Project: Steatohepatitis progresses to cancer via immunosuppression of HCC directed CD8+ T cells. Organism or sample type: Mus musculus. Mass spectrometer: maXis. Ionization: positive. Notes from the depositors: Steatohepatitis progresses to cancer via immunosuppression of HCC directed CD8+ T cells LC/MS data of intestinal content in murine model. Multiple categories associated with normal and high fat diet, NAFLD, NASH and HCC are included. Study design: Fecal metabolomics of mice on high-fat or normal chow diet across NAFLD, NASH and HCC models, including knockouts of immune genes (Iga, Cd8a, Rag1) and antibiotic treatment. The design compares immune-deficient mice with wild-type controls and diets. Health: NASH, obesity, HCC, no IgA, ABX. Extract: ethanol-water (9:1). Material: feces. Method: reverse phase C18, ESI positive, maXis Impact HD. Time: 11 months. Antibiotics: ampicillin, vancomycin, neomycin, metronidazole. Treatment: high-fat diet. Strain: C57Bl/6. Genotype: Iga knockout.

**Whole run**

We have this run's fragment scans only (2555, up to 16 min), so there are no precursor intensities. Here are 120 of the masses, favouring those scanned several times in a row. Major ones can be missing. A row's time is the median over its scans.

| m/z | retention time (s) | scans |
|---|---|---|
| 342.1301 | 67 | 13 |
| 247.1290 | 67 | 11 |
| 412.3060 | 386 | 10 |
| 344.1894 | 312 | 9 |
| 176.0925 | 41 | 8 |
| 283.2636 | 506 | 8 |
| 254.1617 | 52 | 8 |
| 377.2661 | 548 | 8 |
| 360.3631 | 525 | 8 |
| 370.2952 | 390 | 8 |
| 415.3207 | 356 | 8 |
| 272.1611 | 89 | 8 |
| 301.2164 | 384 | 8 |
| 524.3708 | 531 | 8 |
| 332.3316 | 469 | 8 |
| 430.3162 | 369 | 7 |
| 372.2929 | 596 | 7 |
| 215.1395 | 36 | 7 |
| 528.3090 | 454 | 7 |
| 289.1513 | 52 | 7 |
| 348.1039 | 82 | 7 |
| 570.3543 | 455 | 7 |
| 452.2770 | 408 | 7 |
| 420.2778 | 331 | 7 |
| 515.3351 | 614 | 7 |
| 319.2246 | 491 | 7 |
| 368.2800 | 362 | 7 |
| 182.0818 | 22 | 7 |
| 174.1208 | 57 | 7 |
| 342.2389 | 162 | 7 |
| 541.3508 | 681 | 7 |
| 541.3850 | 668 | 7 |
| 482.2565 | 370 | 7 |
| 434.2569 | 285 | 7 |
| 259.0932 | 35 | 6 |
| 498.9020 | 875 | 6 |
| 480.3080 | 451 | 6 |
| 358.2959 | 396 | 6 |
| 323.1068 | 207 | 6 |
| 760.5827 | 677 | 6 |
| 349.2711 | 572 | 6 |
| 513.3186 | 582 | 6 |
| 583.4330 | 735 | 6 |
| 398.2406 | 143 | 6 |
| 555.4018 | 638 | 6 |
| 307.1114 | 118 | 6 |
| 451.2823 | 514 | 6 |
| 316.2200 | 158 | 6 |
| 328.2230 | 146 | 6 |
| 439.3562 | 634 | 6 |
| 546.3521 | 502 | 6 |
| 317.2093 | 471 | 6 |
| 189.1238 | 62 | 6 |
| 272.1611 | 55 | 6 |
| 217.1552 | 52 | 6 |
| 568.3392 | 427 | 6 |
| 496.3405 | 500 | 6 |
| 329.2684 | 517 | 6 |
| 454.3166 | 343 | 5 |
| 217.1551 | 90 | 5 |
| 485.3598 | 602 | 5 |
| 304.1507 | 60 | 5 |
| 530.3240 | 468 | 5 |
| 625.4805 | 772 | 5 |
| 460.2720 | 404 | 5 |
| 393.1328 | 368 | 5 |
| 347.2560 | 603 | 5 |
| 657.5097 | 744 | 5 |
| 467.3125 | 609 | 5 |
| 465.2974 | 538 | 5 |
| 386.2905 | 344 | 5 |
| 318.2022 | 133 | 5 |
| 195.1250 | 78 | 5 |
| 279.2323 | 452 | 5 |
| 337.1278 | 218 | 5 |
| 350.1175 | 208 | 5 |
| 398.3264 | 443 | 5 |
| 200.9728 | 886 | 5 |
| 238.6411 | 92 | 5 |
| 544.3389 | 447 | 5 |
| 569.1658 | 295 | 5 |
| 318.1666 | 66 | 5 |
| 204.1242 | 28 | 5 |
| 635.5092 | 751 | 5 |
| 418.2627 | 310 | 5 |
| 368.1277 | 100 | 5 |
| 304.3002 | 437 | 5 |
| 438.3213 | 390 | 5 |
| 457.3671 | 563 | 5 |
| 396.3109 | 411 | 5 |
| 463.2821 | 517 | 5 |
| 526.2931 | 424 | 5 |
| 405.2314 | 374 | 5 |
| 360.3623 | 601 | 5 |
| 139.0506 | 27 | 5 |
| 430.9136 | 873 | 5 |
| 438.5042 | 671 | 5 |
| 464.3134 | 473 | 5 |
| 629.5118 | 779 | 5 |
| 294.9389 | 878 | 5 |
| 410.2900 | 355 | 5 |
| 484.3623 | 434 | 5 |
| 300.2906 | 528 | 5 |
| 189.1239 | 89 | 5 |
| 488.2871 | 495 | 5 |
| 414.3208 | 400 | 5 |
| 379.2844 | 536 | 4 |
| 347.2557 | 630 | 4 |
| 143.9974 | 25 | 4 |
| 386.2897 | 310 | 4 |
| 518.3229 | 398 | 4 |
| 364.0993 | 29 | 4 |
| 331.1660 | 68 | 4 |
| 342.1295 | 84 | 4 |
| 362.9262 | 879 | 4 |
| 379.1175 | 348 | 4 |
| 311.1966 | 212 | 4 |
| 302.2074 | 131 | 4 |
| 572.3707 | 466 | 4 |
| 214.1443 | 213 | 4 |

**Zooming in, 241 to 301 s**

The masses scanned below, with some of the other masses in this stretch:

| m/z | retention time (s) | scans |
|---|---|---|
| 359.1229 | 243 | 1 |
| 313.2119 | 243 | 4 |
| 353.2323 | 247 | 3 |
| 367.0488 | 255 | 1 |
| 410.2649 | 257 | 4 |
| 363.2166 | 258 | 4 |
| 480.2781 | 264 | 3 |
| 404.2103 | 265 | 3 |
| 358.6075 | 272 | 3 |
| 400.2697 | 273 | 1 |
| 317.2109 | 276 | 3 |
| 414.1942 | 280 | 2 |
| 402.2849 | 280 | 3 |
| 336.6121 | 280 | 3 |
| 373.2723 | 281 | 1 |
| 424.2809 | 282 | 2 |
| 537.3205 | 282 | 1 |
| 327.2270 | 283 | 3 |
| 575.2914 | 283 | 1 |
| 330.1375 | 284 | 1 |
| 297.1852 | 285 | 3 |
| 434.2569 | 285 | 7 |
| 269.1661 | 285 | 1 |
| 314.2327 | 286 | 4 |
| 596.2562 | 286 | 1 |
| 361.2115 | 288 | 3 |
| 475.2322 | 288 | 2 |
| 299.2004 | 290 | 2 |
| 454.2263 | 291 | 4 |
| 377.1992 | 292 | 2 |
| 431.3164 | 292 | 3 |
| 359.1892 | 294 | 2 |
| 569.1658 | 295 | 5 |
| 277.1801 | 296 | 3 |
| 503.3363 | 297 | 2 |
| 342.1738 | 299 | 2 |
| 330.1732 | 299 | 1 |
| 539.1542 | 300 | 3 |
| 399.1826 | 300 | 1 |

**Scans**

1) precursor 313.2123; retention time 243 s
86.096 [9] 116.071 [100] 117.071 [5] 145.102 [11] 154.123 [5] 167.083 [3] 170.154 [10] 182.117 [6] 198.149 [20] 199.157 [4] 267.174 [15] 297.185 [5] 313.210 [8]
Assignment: Likely formula C16H28N2O4 ([M+H]+, ion C16H29N2O4+). Likely class: Carboxylic acids and derivatives.
Fragment ions:
- 86.096 C5H12N+
- 116.071 C5H10NO2+ (loss of C11H19NO2)
- 145.102 C11H13+
- 154.123 C9H16NO+ (loss of C7H13NO3)
- 170.154 C10H20NO+ (loss of C6H9NO3)
- 182.117 C10H16NO2+ (loss of C6H13NO2)
- 198.149 C11H20NO2+ (loss of C5H9NO2)
- 313.210 precursor

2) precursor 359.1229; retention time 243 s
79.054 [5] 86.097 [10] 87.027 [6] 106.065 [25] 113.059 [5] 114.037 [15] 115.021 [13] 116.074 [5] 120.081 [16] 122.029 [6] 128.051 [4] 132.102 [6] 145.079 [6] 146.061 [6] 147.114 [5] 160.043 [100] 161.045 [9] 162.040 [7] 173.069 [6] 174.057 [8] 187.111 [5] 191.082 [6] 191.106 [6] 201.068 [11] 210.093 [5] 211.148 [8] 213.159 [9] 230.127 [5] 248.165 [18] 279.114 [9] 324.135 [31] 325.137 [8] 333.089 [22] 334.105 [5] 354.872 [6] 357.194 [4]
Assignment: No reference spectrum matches. No formula scored well. Low-mass fragments fit 120.081 C8H10N+, 86.097 C5H12N+, 79.054 C6H7+.

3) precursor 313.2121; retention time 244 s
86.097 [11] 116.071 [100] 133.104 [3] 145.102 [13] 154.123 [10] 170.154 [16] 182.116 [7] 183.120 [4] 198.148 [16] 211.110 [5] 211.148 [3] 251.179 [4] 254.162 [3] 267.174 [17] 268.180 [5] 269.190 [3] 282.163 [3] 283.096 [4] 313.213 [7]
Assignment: Likely formula C16H28N2O4 ([M+H]+, ion C16H29N2O4+). Likely class: Carboxylic acids and derivatives.
Fragment ions:
- 86.097 C5H12N+
- 116.071 C5H10NO2+ (loss of C11H19NO2)
- 145.102 C11H13+
- 154.123 C9H16NO+ (loss of C7H13NO3)
- 170.154 C10H20NO+ (loss of C6H9NO3)
- 182.116 C10H16NO2+ (loss of C6H13NO2)
- 198.148 C11H20NO2+ (loss of C5H9NO2)
- 211.110 C10H15N2O3+ (loss of C6H14O)
- 313.213 precursor

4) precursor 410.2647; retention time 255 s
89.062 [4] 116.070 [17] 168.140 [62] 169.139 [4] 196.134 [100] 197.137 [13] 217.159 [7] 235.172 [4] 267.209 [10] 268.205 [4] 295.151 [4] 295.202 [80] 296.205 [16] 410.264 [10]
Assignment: Likely formula C21H35N3O5 ([M+H]+, ion C21H36N3O5+). Likely class: Carboxylic acids and derivatives.
Fragment ions:
- 116.070 C5H10NO2+
- 168.140 C10H18NO+
- 196.134 C11H18NO2+
- 217.159 C15H21O+ (loss of C6H15N3O4)
- 268.205 C19H26N+
- 295.202 C16H27N2O3+ (loss of C5H9NO2)
- 410.264 precursor

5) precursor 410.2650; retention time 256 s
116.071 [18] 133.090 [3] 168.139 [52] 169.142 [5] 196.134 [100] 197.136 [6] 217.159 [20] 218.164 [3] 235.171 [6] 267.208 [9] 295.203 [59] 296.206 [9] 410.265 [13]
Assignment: Likely formula C21H35N3O5 ([M+H]+, ion C21H36N3O5+). Likely class: Carboxylic acids and derivatives.
Fragment ions:
- 116.071 C5H10NO2+
- 168.139 C10H18NO+
- 196.134 C11H18NO2+
- 217.159 C15H21O+ (loss of C6H15N3O4)
- 235.171 C15H23O2+ (loss of C6H13N3O3)
- 267.208 C15H27N2O2+ (loss of C6H9NO3)
- 295.203 C16H27N2O3+ (loss of C5H9NO2)
- 410.265 precursor

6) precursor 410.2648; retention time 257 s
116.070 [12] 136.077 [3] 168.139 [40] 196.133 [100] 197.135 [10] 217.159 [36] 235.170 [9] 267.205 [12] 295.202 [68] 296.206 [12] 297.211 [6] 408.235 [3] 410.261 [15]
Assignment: Likely formula C21H35N3O5 ([M+H]+, ion C21H36N3O5+). Likely class: Carboxylic acids and derivatives.
Fragment ions:
- 116.070 C5H10NO2+
- 168.139 C10H18NO+
- 196.133 C11H18NO2+
- 217.159 C15H21O+ (loss of C6H15N3O4)
- 235.170 C15H23O2+ (loss of C6H13N3O3)
- 267.205 C15H27N2O2+ (loss of C6H9NO3)
- 295.202 C16H27N2O3+ (loss of C5H9NO2)
- 410.261 precursor

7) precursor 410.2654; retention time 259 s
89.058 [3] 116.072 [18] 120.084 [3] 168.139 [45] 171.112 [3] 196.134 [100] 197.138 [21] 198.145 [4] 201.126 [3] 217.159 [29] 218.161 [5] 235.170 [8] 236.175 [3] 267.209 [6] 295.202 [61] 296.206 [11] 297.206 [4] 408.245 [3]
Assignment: Likely formula C21H35N3O5 ([M+H]+, ion C21H36N3O5+). Likely class: Carboxylic acids and derivatives.
Fragment ions:
- 116.072 C5H10NO2+
- 168.139 C10H18NO+
- 196.134 C11H18NO2+
- 217.159 C15H21O+ (loss of C6H15N3O4)
- 235.170 C15H23O2+ (loss of C6H13N3O3)
- 295.202 C16H27N2O3+ (loss of C5H9NO2)

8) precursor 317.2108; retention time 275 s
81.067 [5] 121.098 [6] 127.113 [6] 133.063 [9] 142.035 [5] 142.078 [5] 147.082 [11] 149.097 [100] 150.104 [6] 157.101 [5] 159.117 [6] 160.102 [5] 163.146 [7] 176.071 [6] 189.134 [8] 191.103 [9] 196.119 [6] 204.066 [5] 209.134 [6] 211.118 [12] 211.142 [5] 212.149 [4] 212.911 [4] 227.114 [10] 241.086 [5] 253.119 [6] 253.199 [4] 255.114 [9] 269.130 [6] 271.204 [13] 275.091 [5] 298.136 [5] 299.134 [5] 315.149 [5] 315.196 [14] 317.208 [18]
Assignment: Likely formula C20H28O3 ([M+H]+, ion C20H29O3+).
Ranked candidates for C20H28O3 [M+H]+:
- 18% Cinerin i, CC=CCC1=C(C)C(OC(=O)C2C(C=C(C)C)C2(C)C)CC1=O
- 7% 12-Hydroxydehydroabietic Acid, CC(C)c1cc2c(cc1O)C1(C)CCCC(C)(C(=O)O)C1CC2
- 75% not listed
Fragment ions:
- 127.113 C8H15O+ (loss of C12H14O2)
- 149.097 C10H13O+ (loss of C10H16O2)
- 157.101 C12H13+ (loss of C8H16O3)
- 159.117 C12H15+ (loss of C8H14O3)
- 271.204 C19H27O+ (loss of CH2O2)
- 317.208 precursor

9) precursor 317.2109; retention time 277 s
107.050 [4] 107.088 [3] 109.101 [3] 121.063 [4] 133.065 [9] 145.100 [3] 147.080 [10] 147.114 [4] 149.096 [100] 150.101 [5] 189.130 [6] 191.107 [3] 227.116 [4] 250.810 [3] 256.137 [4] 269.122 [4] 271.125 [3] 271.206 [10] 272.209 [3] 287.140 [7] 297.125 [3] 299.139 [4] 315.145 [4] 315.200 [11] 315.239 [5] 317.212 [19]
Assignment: Likely formula C20H28O3 ([M+H]+, ion C20H29O3+). Likely class: Prenol lipids.
Ranked candidates for C20H28O3 [M+H]+:
- 14% CC(C)C1=CC2=CCC3C(C)(C(=O)O)CCCC3(C)C2CC1=O
- 7% 12-Hydroxydehydroabietic Acid, CC(C)c1cc2c(cc1O)C1(C)CCCC(C)(C(=O)O)C1CC2
- 3% 4beta-Carboxy-19-nortotarol, CC(C)c1c(O)ccc2c1CCC1C(C)(C(=O)O)CCCC21C
- 76% not listed
Fragment ions:
- 107.050 C7H7O+
- 133.065 C9H9O+ (loss of C11H20O2)
- 147.080 C10H11O+ (loss of C10H18O2)
- 149.096 C10H13O+ (loss of C10H16O2)
- 271.206 C19H27O+ (loss of CH2O2)
- 317.212 precursor

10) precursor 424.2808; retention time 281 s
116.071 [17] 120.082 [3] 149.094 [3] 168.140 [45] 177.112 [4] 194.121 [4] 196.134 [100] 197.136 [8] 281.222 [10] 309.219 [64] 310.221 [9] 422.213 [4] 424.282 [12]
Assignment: Likely formula C22H37N3O5 ([M+H]+, ion C22H38N3O5+).
Fragment ions:
- 116.071 C5H10NO2+
- 168.140 C10H18NO+
- 196.134 C11H18NO2+
- 281.222 C16H29N2O2+ (loss of C6H9NO3)
- 309.219 C17H29N2O3+ (loss of C5H9NO2)
- 424.282 precursor

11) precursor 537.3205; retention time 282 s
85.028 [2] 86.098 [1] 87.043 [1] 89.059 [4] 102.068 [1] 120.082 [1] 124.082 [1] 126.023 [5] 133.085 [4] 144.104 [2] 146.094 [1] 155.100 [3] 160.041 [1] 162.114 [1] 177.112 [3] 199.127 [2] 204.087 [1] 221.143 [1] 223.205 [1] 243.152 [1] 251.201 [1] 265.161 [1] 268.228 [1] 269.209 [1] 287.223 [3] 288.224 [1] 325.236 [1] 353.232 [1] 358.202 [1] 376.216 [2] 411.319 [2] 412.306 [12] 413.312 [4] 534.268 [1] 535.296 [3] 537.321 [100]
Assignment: Likely formula C25H48N2O8S ([M+H]+, ion C25H49N2O8S+). Likely class: Fatty Acyls.
Ranked candidates for C25H48N2O8S [M+H]+:
- 19% C[N+](C)(C)CC(CC(=O)[O-])OC(=O)CCCCCCCCCCCCCCC(=O)NCCS(=O)(=O)O (in silico)
- 81% not listed
Fragment ions:
- 85.028 C4H5O2+
- 86.098 C5H12N+
- 87.043 C4H7O2+
- 89.059 C4H9O2+
- 120.082 C8H10N+
- 126.023 C2H8NO3S+
- 133.085 C6H13O3+
- 162.114 C7H16NO3+
- 177.112 C8H17O4+
- 199.127 C10H19N2S+
- 204.087 C8H14NO5+
- 223.205 C15H27O+
- 243.152 C12H23N2OS+
- 251.201 C16H27O2+
- 268.228 C16H30NO2+
- 287.223 C16H31O4+
- 353.232 C20H33O5+
- 358.202 C18H32NO4S+ (loss of C7H17NO4)
- 376.216 C18H34NO5S+ (loss of C7H15NO3)
- 411.319 C23H43N2O4+ (loss of C2H6O4S)
- 412.306 C23H42NO5+ (loss of C2H7NO3S)
- 537.321 precursor

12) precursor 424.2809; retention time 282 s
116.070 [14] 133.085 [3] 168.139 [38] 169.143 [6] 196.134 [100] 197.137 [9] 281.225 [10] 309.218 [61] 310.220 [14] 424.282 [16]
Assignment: Likely formula C22H37N3O5 ([M+H]+, ion C22H38N3O5+).
Fragment ions:
- 116.070 C5H10NO2+
- 168.139 C10H18NO+
- 196.134 C11H18NO2+
- 309.218 C17H29N2O3+ (loss of C5H9NO2)
- 424.282 precursor

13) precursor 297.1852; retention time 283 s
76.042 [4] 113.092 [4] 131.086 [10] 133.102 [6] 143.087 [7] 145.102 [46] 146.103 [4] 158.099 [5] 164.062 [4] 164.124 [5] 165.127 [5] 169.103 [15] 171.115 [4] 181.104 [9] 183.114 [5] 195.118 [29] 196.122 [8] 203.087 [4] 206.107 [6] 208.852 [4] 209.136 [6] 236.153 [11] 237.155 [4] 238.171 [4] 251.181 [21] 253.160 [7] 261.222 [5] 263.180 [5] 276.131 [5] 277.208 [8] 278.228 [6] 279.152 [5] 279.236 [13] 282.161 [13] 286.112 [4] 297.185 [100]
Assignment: The ion is C20H25O2+.
Fragment ions:
- 131.086 C10H11+ (loss of C10H14O2)
- 133.102 C10H13+ (loss of C10H12O2)
- 143.087 C11H11+ (loss of C9H14O2)
- 145.102 C11H13+ (loss of C9H12O2)
- 165.127 C11H17O+ (loss of C9H8O)
- 195.118 C15H15+ (loss of C5H10O2)
- 251.181 C19H23+ (loss of CH2O2)
- 253.160 C18H21O+ (loss of C2H4O)
- 297.185 precursor

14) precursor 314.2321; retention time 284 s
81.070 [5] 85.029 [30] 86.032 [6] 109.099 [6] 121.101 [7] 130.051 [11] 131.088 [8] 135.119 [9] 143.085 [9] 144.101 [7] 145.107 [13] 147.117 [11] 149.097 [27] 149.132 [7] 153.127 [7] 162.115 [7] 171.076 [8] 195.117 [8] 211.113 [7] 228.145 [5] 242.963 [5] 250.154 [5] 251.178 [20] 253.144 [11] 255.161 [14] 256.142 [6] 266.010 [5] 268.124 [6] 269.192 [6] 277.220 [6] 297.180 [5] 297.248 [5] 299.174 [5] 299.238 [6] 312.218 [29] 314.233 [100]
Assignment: CAR 10:1, C17H31NO4, [M+H]+; acylcarnitine by its class-specific fragments.
Fragment ions:
- 81.070 C6H9+
- 85.029 C4H5O2+
- 121.101 C9H13+ (loss of C8H19NO4)
- 130.051 C5H8NO3+ (loss of C12H24O)
- 143.085 C11H11+
- 144.101 C7H14NO2+ (loss of C10H18O2)
- 147.117 C11H15+
- 149.097 C10H13O+
- 149.132 C11H17+ (loss of C6H15NO4)
- 153.127 C10H17O+ (loss of C7H15NO3)
- 255.161 C14H23O4+ (loss of C3H9N)
- 314.233 precursor

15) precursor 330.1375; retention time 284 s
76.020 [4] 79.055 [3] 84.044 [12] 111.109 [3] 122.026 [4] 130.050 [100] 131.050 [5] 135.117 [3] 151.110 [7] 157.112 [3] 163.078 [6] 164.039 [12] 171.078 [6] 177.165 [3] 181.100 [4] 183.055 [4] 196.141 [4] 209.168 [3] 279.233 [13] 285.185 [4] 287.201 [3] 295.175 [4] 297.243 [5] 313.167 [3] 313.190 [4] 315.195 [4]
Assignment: Ion formula probably C15H24NO5S+. Likely class: Carboxylic acids and derivatives.
Fragment ions:
- 84.044 C4H6NO+
- 130.050 C5H8NO3+
- 131.050 C9H7O+
- 163.078 C7H15O2S+ (loss of C8H9NO3)
- 164.039 C5H10NO3S+ (loss of C10H14O2)
- 181.100 C14H13+

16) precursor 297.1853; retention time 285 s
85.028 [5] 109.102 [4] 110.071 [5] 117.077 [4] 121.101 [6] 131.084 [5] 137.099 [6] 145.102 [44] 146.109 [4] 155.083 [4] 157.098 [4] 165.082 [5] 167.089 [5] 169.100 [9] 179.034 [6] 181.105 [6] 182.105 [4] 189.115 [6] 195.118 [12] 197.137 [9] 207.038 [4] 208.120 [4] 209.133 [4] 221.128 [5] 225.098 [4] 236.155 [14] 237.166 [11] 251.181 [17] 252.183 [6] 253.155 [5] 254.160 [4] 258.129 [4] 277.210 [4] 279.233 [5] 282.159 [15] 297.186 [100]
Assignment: The ion is C20H25O2+.
Ranked candidates:
- 21% CC(C)(O)c1ccc2c(c1)C(O)CC1C(C)(C(=O)O)CCCC21C as [M+H-2H2O]+
- 4% Aquilarabietic acid H, C=C(C)c1ccc2c(c1)C(O)CC1C(C)(C(=O)O)CCCC21C as [M+H-H2O]+
- 75% not listed
Fragment ions:
- 85.028 C4H5O2+
- 109.102 C8H13+ (loss of C12H12O2)
- 121.101 C9H13+ (loss of C11H12O2)
- 145.102 C11H13+ (loss of C9H12O2)
- 195.118 C15H15+ (loss of C5H10O2)
- 209.133 C16H17+ (loss of C4H8O2)
- 237.166 C18H21+ (loss of C2H4O2)
- 251.181 C19H23+ (loss of CH2O2)
- 297.186 precursor

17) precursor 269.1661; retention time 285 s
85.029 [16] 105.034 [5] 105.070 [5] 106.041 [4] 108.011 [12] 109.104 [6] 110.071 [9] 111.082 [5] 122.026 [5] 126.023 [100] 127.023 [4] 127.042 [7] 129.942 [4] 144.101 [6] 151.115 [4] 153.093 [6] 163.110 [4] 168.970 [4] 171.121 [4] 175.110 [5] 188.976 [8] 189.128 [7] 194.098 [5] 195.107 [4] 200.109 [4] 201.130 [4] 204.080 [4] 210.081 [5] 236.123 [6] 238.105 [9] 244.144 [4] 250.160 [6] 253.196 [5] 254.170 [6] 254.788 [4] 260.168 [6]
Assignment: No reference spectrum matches. Formula candidates: C17H21N2O+ 0.54. Top candidate: [M+H]+ of C17H20N2O. Assuming C17H21N2O+: assigned ions: 200.109 C13H14NO+, 194.098 C14H12N+, 189.128 C13H17O+, 111.082 C7H11O+, 105.070 C8H9+, 105.034 C7H5O+.

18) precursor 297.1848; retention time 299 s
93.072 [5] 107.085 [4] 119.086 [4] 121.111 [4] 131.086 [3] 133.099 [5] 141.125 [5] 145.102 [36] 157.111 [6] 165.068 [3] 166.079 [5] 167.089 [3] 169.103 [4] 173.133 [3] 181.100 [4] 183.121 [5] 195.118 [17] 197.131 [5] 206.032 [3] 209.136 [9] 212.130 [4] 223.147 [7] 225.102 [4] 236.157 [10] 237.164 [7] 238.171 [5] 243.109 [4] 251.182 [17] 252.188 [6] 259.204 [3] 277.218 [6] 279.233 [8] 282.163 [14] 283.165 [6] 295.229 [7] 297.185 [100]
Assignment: The ion is C20H25O2+.
Ranked candidates:
- 21% CC(C)(O)c1ccc2c(c1)C(O)CC1C(C)(C(=O)O)CCCC21C as [M+H-2H2O]+
- 6% 15-Hydroxy-6-en-dehydroabietic acid, CC(C)(O)c1ccc2c(c1)C=CC1C(C)(C(=O)O)CCCC21C as [M+H-H2O]+
- 73% not listed
Fragment ions:
- 107.085 C8H11+ (loss of C12H14O2)
- 119.086 C9H11+ (loss of C11H14O2)
- 131.086 C10H11+ (loss of C10H14O2)
- 145.102 C11H13+ (loss of C9H12O2)
- 169.103 C13H13+ (loss of C7H12O2)
- 173.133 C13H17+ (loss of C7H8O2)
- 195.118 C15H15+ (loss of C5H10O2)
- 223.147 C17H19+ (loss of C3H6O2)
- 237.164 C18H21+ (loss of C2H4O2)
- 251.182 C19H23+ (loss of CH2O2)
- 297.185 precursor

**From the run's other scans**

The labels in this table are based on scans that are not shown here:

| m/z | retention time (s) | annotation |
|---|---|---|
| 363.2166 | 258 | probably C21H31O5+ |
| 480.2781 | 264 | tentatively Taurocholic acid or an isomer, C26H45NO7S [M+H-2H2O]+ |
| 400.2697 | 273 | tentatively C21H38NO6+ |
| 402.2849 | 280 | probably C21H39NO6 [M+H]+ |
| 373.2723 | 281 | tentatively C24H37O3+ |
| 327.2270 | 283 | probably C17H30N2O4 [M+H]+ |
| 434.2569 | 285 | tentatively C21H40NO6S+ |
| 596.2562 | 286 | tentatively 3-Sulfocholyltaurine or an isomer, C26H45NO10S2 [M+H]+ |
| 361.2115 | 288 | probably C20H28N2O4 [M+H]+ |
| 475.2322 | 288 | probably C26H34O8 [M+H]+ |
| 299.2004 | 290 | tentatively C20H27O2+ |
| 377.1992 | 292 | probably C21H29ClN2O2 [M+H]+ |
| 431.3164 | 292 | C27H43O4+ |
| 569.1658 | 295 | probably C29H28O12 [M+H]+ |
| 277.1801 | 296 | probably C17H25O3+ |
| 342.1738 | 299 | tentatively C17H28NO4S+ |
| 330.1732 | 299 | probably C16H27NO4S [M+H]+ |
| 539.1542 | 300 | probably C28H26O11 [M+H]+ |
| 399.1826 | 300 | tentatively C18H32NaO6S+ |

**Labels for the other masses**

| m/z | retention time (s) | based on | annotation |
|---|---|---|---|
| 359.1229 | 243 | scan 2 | no label |
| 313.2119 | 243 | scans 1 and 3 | probably C16H28N2O4 [M+H]+ |
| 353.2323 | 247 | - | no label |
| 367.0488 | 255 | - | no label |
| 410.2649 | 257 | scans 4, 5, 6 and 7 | probably C21H35N3O5 [M+H]+ |
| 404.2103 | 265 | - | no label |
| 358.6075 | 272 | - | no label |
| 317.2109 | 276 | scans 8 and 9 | probably C20H28O3 [M+H]+ |
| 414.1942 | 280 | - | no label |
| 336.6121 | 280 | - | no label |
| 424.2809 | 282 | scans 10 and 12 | probably C22H37N3O5 [M+H]+ |
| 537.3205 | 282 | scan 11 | probably C25H48N2O8S [M+H]+ |
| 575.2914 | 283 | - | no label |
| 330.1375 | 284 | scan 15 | tentatively C15H24NO5S+ |
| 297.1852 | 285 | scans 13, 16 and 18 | C20H25O2+ |
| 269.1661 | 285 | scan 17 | no label |
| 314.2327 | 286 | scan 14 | CAR 10:1, C17H31NO4 [M+H]+ |
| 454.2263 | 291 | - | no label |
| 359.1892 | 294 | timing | probably [M+H-H2O]+ of the molecule that gives 377.1992 (C21H29ClN2O2) |
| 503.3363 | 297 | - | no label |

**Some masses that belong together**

- At 292 s, 2 masses probably come from one molecule, C21H29ClN2O2: 377.1992 [M+H]+ and 359.1892 [M+H-H2O]+.